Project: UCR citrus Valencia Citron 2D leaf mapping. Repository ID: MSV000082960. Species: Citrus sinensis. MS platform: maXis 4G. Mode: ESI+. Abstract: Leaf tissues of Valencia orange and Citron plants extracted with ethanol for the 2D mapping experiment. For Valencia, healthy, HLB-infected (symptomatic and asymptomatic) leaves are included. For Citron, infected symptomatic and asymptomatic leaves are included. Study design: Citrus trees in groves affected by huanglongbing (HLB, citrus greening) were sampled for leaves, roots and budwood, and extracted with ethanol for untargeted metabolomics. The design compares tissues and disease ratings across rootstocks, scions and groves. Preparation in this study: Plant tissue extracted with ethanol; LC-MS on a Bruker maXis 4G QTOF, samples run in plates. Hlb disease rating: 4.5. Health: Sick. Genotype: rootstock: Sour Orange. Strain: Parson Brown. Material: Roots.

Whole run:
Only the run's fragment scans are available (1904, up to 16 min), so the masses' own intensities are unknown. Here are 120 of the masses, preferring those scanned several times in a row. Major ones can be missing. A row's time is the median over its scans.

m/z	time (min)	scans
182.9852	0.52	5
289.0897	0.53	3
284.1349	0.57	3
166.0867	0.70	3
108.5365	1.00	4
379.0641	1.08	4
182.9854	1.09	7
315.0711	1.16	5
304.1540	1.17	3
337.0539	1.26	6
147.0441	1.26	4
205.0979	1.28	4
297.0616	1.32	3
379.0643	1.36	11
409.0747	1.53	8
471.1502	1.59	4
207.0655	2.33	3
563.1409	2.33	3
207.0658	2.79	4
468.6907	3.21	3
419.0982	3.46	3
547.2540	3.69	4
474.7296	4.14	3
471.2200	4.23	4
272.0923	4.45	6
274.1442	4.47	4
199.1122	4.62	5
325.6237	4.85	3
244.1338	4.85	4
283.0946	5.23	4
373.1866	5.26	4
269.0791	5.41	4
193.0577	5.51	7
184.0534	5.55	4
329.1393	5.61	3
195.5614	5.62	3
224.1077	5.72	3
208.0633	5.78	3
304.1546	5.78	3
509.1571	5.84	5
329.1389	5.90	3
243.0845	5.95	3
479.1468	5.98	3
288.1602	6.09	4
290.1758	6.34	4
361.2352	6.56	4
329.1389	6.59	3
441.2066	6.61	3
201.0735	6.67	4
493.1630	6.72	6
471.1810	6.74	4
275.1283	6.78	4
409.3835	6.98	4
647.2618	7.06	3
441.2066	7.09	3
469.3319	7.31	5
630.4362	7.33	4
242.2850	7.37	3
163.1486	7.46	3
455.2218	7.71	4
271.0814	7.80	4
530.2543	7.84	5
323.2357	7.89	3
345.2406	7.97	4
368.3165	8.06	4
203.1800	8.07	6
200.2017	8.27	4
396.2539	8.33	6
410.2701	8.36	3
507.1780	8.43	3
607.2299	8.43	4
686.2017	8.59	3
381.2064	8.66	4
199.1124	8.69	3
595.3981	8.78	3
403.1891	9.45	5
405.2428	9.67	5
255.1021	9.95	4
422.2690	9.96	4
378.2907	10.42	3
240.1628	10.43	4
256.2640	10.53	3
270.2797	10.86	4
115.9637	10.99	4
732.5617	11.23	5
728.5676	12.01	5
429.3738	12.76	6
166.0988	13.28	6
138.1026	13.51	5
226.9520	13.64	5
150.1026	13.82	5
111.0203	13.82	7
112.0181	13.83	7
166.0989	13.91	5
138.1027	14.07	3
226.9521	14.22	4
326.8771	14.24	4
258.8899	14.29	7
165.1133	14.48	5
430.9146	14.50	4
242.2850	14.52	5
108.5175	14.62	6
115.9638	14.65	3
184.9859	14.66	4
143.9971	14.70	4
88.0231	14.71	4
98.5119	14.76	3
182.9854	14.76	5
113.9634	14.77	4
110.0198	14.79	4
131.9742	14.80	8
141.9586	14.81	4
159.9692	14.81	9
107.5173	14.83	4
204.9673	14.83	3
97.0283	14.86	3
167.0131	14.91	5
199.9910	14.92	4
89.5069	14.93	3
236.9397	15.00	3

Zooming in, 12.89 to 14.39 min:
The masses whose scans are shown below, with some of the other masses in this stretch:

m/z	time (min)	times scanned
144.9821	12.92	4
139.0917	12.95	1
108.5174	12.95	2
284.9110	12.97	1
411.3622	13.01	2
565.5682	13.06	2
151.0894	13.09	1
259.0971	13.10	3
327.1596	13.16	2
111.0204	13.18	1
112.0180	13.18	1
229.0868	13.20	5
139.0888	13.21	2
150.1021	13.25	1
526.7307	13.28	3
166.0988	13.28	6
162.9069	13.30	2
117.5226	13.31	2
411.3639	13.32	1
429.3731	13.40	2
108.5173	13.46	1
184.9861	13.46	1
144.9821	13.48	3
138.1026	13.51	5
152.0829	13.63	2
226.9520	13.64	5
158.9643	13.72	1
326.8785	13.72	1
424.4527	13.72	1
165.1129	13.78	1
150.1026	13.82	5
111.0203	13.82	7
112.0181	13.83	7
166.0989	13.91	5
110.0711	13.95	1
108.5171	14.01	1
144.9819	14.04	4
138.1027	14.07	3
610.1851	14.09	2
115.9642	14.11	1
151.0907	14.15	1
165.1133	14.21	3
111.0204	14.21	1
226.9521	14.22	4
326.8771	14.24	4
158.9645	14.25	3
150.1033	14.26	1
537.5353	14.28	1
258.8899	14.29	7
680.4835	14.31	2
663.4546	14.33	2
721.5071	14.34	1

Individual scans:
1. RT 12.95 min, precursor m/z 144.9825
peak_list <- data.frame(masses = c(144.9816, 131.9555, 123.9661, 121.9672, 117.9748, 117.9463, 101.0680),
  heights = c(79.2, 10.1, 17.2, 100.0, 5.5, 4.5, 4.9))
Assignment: Likely inorganic or metal-containing ion. Confidence 0.80.

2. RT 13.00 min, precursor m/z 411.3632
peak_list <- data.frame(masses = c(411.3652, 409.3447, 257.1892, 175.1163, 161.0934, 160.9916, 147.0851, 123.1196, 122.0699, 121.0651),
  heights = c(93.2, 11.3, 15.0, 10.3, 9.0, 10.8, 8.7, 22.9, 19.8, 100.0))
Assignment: Tentative composition C29H47O+. Confidence 0.58.
Assigned peaks: 121.0651 = C8H9O+ | 257.1892 = C18H25O+ loss of C11H22 | 411.3652 = C29H47O+ precursor

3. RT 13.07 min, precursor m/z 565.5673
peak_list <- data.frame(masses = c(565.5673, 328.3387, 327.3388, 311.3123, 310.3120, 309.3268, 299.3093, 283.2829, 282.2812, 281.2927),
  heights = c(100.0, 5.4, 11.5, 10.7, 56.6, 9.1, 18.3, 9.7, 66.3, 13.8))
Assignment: [M+H]+ of C36H72N2O2; probably N-[2-(hexadecanoylamino)ethyl]octadecanamide, CCCCCCCCCCCCCCCCCC(=O)NCCNC(=O)CCCCCCCCCCCCCCC or a near isomer. Confidence 0.73.
Assigned peaks: 281.2927 = C18H37N2+ | 282.2812 = C18H36NO+ | 309.3268 = C20H41N2+ | 310.3120 = C20H40NO+ | 327.3388 = C20H43N2O+ | 565.5673 = C36H73N2O2+ precursor

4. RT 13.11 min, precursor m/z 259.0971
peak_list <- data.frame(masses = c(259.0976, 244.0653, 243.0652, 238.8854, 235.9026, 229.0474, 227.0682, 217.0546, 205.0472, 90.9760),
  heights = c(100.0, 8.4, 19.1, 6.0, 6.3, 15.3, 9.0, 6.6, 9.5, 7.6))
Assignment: Tentative composition C15H15O4+.

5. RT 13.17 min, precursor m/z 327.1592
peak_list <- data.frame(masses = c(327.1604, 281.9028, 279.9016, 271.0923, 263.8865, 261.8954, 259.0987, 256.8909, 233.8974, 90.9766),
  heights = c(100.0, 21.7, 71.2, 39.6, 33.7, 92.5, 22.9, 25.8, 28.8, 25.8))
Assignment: Tentative composition C20H23O4+. A better scan would help confirm this. Much of the strong signal is not assigned to this ion.

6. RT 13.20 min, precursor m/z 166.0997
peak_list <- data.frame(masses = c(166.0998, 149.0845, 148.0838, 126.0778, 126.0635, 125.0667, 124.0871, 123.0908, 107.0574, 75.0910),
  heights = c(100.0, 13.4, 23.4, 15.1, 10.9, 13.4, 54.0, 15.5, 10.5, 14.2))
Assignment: Small ions: 75.0910 C3H11N2+.

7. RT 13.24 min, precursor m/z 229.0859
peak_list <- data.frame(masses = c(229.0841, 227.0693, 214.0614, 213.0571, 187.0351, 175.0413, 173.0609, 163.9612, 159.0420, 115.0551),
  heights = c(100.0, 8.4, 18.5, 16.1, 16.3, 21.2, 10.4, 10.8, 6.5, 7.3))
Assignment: Tentative composition C14H13O3+.

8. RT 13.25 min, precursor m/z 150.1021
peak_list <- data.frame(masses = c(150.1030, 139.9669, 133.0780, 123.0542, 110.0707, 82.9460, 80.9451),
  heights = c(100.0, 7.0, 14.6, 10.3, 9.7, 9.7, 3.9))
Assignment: Composition C8H12N3+; not identified further. A better scan would help confirm this.

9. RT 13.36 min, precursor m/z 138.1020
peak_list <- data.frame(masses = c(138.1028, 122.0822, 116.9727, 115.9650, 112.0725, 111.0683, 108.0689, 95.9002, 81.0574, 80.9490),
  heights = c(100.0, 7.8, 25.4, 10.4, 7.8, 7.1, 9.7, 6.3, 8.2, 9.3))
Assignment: Tentative composition C7H12N3+. A better scan would help confirm this.

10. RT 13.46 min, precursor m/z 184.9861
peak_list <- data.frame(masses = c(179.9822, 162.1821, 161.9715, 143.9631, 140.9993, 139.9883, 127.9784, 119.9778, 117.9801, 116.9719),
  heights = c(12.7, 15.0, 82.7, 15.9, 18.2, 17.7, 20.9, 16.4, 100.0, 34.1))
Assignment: Likely inorganic or metal-containing ion. Confidence 0.80.

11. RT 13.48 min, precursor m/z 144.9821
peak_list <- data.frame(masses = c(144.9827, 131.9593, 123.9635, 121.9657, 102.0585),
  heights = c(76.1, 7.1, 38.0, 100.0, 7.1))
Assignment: Likely inorganic or metal-containing ion. Confidence 0.80.

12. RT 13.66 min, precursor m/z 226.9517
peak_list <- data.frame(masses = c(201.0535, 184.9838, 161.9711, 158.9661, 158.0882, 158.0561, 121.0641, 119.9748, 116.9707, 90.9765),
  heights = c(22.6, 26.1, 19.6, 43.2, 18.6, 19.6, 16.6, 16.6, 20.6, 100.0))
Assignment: Likely salt cluster ion. A better scan would help confirm this. Confidence 0.78.

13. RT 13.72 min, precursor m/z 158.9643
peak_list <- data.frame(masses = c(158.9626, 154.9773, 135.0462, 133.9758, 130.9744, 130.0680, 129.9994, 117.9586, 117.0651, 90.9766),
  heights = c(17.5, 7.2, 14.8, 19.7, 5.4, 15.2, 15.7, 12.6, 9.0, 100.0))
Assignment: Likely salt cluster ion. A better scan would help confirm this. Confidence 0.95.

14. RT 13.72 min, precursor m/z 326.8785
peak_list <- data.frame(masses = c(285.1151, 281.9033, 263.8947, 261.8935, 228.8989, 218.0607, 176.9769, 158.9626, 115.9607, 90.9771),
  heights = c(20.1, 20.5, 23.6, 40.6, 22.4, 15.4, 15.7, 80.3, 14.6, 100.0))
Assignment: Likely inorganic or metal-containing ion. A better scan would help confirm this. Confidence 0.61.

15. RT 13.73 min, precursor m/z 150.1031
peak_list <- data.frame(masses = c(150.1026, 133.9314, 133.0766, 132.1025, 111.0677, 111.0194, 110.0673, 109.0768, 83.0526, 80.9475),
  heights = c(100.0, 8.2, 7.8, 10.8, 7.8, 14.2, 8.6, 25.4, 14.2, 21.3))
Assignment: Composition C8H12N3+; not identified further. A better scan would help confirm this.

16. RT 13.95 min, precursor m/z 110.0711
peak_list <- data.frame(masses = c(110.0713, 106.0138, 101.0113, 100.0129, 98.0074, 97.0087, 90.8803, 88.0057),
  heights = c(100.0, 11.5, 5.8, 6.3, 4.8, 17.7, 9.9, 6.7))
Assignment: Composition C5H8N3+; not identified further. A better scan would help confirm this.

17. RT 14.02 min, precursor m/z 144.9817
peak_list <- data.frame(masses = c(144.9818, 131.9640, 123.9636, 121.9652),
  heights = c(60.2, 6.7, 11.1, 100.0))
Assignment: Likely inorganic or metal-containing ion. Confidence 0.80.

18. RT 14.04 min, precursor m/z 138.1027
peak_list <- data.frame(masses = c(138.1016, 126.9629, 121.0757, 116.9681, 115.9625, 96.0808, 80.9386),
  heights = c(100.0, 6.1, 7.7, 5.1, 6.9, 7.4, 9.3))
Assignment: Ion C7H12N3+, likely [M+H]+ of C7H11N3; structure open.

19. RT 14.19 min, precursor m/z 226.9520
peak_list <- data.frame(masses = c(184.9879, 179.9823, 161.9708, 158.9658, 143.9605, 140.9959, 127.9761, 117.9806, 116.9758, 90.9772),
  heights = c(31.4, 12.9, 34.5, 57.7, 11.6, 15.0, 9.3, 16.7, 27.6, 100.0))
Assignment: Likely salt cluster ion. Confidence 0.80.

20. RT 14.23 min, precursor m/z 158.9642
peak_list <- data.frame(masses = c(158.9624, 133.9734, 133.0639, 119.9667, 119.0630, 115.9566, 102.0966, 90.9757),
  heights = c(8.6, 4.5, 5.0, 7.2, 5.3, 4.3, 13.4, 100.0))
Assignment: Likely salt cluster ion. A better scan would help confirm this. Confidence 0.95.

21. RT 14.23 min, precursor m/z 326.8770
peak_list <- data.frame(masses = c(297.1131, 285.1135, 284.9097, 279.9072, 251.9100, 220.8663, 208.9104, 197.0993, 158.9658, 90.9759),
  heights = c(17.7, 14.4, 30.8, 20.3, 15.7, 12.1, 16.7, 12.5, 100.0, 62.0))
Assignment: Likely inorganic or metal-containing ion. A better scan would help confirm this. Confidence 0.78.

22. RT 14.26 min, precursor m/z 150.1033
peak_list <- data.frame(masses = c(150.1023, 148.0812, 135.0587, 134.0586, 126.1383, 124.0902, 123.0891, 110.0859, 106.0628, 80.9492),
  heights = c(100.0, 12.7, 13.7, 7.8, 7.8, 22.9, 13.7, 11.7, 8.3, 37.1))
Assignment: Tentative composition C8H12N3+. A better scan would help confirm this.

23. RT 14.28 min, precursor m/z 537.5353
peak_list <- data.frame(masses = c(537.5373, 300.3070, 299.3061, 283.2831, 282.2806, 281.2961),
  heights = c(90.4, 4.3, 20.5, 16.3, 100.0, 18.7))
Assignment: [M+H]+ of C34H68N2O2; a weak lead is N-[2-(hexadecanoylamino)ethyl]hexadecanamide, CCCCCCCCCCCCCCCC(=O)NCCNC(=O)CCCCCCCCCCCCCCC or something close to it. Confidence 0.68. Class: Fatty Acyls.
Assigned peaks: 281.2961 = C18H37N2+ | 282.2806 = C18H36NO+ | 299.3061 = C18H39N2O+ | 537.5373 = C34H69N2O2+ precursor

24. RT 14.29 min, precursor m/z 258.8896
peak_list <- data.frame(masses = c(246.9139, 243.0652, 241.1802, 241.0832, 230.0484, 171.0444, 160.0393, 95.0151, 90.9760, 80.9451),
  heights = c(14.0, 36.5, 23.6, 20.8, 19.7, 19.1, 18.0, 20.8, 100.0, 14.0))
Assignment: Probably not a sample metabolite as such: salt cluster ion, CH5O4Cl2Na3K+. A better scan would help confirm this. Confidence 0.94.

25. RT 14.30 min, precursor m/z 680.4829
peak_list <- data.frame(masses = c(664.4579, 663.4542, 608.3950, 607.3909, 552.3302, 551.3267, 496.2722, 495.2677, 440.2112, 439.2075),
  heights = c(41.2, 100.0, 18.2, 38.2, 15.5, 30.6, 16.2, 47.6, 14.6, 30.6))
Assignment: Likely Tris(2,4-di-tert-butylphenyl)phosphate, CC(C)(C)c1ccc(OP(=O)(Oc2ccc(C(C)(C)C)cc2C(C)(C)C)Oc2ccc(C(C)(C)C)cc2C(C)(C)C)c(C(C)(C)C)c1 (C42H63O4P, [M+NH4]+). Confidence 0.83.
Assigned peaks: 495.2677 = C30H40O4P+ loss of C12H27N | 551.3267 = C34H48O4P+ loss of C8H19N | 607.3909 = C38H56O4P+ loss of C4H11N | 663.4542 = C42H64O4P+ loss of NH3
Ranked candidates for C42H63O4P [M+NH4]+: Tris(2,4-di-tert-butylphenyl)phosphate, CC(C)(C)c1ccc(OP(=O)(Oc2ccc(C(C)(C)C)cc2C(C)(C)C)Oc2ccc(C(C)(C)C)cc2C(C)(C)C)c(C(C)(C)C)c1 0.83 | none of these 0.17

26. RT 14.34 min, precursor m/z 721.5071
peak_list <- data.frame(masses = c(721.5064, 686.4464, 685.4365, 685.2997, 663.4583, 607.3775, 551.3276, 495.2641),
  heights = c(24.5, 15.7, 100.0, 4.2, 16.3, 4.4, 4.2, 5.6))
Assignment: Tentative composition C44H70N2O4P+. Another ion of the same compound would help confirm this. Much of the strong signal is not assigned to this ion.

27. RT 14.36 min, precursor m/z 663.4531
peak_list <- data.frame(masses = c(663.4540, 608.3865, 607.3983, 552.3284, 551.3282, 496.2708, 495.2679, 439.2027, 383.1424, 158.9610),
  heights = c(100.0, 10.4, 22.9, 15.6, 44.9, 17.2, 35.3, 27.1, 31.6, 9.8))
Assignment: Appears at about the same time as scan 25, and together they fit one molecule, C42H63O4P, as [M+NH4]+ there and [M+H]+ here. [M+H]+ of C42H63O4P; best candidate, uncertain: Tris(2,4-di-tert-butylphenyl)phosphate, CC(C)(C)c1ccc(OP(=O)(Oc2ccc(C(C)(C)C)cc2C(C)(C)C)Oc2ccc(C(C)(C)C)cc2C(C)(C)C)c(C(C)(C)C)c1. Confidence 0.51.
Assigned peaks: 383.1424 = C22H24O4P+ | 439.2027 = C26H32O4P+ | 495.2679 = C30H40O4P+ loss of C12H24 | 551.3282 = C34H48O4P+ loss of C8H16 | 663.4540 = C42H64O4P+ precursor
Ranked candidates for C42H63O4P [M+H]+: Tris(2,4-di-tert-butylphenyl)phosphate, CC(C)(C)c1ccc(OP(=O)(Oc2ccc(C(C)(C)C)cc2C(C)(C)C)Oc2ccc(C(C)(C)C)cc2C(C)(C)C)c(C(C)(C)C)c1 0.51 | tris(2,6-ditert-butylphenyl) phosphate, CC(C)(C)c1cccc(C(C)(C)C)c1OP(=O)(Oc1c(C(C)(C)C)cccc1C(C)(C)C)Oc1c(C(C)(C)C)cccc1C(C)(C)C 0.04 | none of these 0.45

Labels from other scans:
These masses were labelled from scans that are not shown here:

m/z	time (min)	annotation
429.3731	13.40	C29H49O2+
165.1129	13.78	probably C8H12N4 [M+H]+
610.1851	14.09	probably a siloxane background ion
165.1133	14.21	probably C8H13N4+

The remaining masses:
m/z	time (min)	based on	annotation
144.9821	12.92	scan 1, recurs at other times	probably an inorganic or metal-containing ion (perhaps background, or a peak's tail)
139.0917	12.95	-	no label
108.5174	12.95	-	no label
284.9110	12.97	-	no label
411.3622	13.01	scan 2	tentatively C29H47O+
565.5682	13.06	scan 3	likely N-[2-(hexadecanoylamino)ethyl]octadecanamide or an isomer, C36H72N2O2 [M+H]+, usually a lab contaminant
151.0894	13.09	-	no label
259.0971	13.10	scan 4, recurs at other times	tentatively C15H15O4+ (perhaps background, or a peak's tail)
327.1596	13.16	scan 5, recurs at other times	tentatively C20H23O4+ (the spectrum may be mixed) (perhaps background, or a peak's tail)
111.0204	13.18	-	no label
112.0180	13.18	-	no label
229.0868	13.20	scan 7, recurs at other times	tentatively C14H13O3+ (perhaps background, or a peak's tail)
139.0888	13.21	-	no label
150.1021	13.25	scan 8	probably C8H12N3+
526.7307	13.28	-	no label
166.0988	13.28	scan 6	no label
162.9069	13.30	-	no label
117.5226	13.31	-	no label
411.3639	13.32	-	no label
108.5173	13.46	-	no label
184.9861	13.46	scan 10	probably an inorganic or metal-containing ion
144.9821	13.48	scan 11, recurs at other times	probably an inorganic or metal-containing ion (perhaps background, or a peak's tail)
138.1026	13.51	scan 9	tentatively C7H12N3+
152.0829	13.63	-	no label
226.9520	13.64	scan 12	probably a salt cluster ion
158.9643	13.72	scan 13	probably a salt cluster ion
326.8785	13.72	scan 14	probably an inorganic or metal-containing ion
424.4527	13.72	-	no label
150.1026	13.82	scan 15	probably C8H12N3+
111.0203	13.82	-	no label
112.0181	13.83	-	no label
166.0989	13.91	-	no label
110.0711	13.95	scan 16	probably C5H8N3+
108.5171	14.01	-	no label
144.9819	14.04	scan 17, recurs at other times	probably an inorganic or metal-containing ion (perhaps background, or a peak's tail)
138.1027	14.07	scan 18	probably C7H11N3 [M+H]+
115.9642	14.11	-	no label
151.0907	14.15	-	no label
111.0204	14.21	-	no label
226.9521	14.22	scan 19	probably a salt cluster ion
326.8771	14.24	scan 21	probably an inorganic or metal-containing ion
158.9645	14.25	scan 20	probably a salt cluster ion
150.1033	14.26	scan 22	tentatively C8H12N3+
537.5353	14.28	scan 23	tentatively N-[2-(hexadecanoylamino)ethyl]hexadecanamide or an isomer, C34H68N2O2 [M+H]+, usually a lab contaminant
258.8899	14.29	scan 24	probably a salt cluster ion
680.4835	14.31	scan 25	likely Tris(2,4-di-tert-butylphenyl)phosphate, C42H63O4P [M+NH4]+, usually a lab contaminant
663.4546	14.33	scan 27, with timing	probably [M+H]+ of the molecule that gives 680.4835 (likely Tris(2,4-di-tert-butylphenyl)phosphate), usually a lab contaminant
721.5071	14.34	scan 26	tentatively C44H70N2O4P+ (the spectrum may be mixed)

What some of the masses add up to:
- At 14.31 min, 2 masses probably come from one molecule, likely Tris(2,4-di-tert-butylphenyl)phosphate (C42H63O4P), usually a lab contaminant: 680.4835 [M+NH4]+ and 663.4546 [M+H]+.